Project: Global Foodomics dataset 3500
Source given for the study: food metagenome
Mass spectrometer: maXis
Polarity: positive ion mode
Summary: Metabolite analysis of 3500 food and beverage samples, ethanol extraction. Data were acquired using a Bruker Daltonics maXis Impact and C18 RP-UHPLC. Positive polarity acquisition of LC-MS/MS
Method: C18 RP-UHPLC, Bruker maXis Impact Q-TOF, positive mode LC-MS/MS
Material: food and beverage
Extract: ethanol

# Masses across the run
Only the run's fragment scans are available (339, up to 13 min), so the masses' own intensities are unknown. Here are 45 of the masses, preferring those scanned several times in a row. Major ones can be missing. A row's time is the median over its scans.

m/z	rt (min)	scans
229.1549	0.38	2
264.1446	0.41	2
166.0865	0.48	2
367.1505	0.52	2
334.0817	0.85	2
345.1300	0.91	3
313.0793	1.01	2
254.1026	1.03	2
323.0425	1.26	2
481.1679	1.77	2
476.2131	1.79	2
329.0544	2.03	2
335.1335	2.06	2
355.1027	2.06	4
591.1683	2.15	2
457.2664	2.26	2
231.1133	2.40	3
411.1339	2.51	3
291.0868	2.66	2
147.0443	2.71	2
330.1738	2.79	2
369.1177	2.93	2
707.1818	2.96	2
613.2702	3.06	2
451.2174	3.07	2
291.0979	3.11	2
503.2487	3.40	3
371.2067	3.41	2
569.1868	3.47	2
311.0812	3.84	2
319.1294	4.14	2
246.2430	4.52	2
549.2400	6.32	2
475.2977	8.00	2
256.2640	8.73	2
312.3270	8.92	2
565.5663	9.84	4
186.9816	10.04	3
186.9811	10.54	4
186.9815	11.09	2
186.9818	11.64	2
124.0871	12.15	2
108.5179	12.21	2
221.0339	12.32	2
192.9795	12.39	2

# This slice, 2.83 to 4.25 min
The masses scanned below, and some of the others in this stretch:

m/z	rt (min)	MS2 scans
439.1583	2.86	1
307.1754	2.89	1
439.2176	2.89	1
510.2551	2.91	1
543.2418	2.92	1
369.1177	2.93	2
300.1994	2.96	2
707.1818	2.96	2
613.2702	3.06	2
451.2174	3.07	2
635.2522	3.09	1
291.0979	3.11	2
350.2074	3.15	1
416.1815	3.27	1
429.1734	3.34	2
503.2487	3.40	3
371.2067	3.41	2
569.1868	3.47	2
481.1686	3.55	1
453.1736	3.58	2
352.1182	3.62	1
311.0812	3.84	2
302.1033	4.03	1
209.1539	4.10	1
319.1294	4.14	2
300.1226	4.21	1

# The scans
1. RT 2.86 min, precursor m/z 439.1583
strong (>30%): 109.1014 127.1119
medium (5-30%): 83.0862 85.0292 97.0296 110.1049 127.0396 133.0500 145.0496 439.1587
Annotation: Tentative composition C19H28NaO10+. Another ion of the same compound would help confirm this. (p = 0.81).
Peak formulas, by exact mass:
  m/z 439.1587 C19H28NaO10+ (precursor)
  m/z 145.0496 C6H9O4+
  m/z 133.0500 C5H9O4+
  m/z 127.1119 C8H15O+
  m/z 127.0396 C6H7O3+
  m/z 109.1014 C8H13+
  m/z 97.0296 C5H5O2+
  m/z 85.0292 C4H5O2+
  m/z 83.0862 C6H11+

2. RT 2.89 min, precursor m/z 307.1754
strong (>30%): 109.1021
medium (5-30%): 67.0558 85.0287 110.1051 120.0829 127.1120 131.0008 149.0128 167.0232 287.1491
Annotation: The ion is C14H27O7+. A better scan would help confirm this. (p = 0.91).
Peak formulas, by exact mass:
  m/z 127.1120 C8H15O+
  m/z 109.1021 C8H13+
  m/z 85.0287 C4H5O2+

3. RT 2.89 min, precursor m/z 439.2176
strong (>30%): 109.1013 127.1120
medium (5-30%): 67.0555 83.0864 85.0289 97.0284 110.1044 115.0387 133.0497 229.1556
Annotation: C19H35O11+; most likely C19H34O11 as [M+H]+. No structure assigned. (p = 0.73).
Peak formulas, by exact mass:
  m/z 133.0497 C5H9O4+
  m/z 127.1120 C8H15O+
  m/z 115.0387 C5H7O3+
  m/z 109.1013 C8H13+
  m/z 97.0284 C5H5O2+
  m/z 85.0289 C4H5O2+
  m/z 83.0864 C6H11+

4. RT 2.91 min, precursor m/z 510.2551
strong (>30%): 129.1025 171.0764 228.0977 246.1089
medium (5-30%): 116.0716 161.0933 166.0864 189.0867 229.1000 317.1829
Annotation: C23H36N5O8+; most likely C23H35N5O8 as [M+H]+. No structure assigned. (p = 0.94).
Ranked candidates for C23H35N5O8 [M+H]+:
  CC(C)C(NC(=O)CNC(=O)C(NC(=O)C(N)CO)C(C)O)C(=O)NC(Cc1ccccc1)C(=O)O (in silico) 0.15
  something else 0.85
Peak formulas, by exact mass:
  m/z 317.1829 C13H25N4O5+
  m/z 246.1089 C9H16N3O5+
  m/z 228.0977 C9H14N3O4+
  m/z 189.0867 C7H13N2O4+
  m/z 171.0764 C7H11N2O3+
  m/z 166.0864 C9H12NO2+
  m/z 161.0933 C6H13N2O3+
  m/z 129.1025 C6H13N2O+
  m/z 116.0716 C5H10NO2+

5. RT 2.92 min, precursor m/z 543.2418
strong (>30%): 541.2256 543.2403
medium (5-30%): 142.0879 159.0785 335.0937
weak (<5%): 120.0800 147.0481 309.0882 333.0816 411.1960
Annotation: Tentative composition C24H40NaO12+. Another ion of the same compound would help confirm this.

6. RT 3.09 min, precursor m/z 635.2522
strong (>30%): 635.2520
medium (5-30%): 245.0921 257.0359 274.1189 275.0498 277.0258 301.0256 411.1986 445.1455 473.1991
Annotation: C26H44NaO16+; most likely C26H44O16 as [M+Na]+. No structure assigned. A better scan would help confirm this. (p = 0.90).
Ranked candidates for C26H44O16 [M+Na]+:
  CC(CC=CCC(C)C(CC(=O)O)OC1OC(CO)C(O)C(O)C1O)C(CC(=O)O)OC1OC(CO)C(O)C(O)C1O 0.11
  something else 0.89
Peak formulas, by exact mass:
  m/z 635.2520 C26H44NaO16+ (precursor)
  m/z 473.1991 C20H34NaO11+
  m/z 411.1986 C19H32NaO8+
  m/z 274.1189 C14H19NaO4+•

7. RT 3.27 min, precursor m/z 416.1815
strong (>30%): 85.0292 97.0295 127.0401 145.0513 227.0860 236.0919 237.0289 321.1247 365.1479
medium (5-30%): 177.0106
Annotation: By mass alone: 145.0513 C7H5N4+, 85.0292 C4H5O2+.

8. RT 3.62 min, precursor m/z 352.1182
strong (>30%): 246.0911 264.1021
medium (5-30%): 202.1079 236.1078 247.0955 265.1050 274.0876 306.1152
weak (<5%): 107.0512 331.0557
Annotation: C20H18NO5+; most likely C20H17NO5 as [M+H]+. No structure assigned. (p = 0.90).
Peak formulas, by exact mass:
  m/z 274.0876 C18H12NO2+ (C2H6O3 lost)
  m/z 264.1021 C17H14NO2+ (C3H4O3 lost)
  m/z 246.0911 C17H12NO+
  m/z 236.1078 C16H14NO+

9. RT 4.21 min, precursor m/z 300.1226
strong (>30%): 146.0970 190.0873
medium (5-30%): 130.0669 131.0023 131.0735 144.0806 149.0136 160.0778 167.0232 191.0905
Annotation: Tentative formulas, best first: C17H18NO4+, score 0.63. If right, neutral C17H17NO4, [M+H]+. Under C17H18NO4+: assigned ions: 190.0873 C11H12NO2+, 146.0970 C10H12N+, 144.0806 C10H10N+.

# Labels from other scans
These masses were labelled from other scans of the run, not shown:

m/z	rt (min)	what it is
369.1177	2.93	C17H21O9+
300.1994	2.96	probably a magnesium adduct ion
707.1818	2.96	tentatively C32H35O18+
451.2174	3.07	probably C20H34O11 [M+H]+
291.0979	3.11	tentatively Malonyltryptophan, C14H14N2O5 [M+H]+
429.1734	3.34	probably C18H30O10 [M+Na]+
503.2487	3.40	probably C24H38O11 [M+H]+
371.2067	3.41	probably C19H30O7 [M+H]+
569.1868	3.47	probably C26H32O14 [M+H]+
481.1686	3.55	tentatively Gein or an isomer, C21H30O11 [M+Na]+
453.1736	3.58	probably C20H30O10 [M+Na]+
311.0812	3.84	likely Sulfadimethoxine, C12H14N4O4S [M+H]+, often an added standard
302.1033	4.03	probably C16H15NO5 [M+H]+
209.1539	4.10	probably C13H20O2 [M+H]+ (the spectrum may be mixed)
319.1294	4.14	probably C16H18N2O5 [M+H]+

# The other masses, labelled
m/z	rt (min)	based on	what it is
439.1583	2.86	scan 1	tentatively C19H28NaO10+
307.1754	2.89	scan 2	probably C14H27O7+
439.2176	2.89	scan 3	probably C19H34O11 [M+H]+
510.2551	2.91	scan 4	probably C23H35N5O8 [M+H]+
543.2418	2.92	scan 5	tentatively C24H40NaO12+
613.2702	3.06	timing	probably [M+H]+ of the molecule that gives 635.2522 (C26H44O16)
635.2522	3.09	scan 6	probably C26H44O16 [M+Na]+
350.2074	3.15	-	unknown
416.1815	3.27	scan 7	unknown
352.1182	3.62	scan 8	probably C20H17NO5 [M+H]+
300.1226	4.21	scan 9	unknown

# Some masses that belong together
- At 3.09 min, 2 masses probably come from one molecule, C26H44O16: 635.2522 [M+Na]+ and 613.2702 [M+H]+.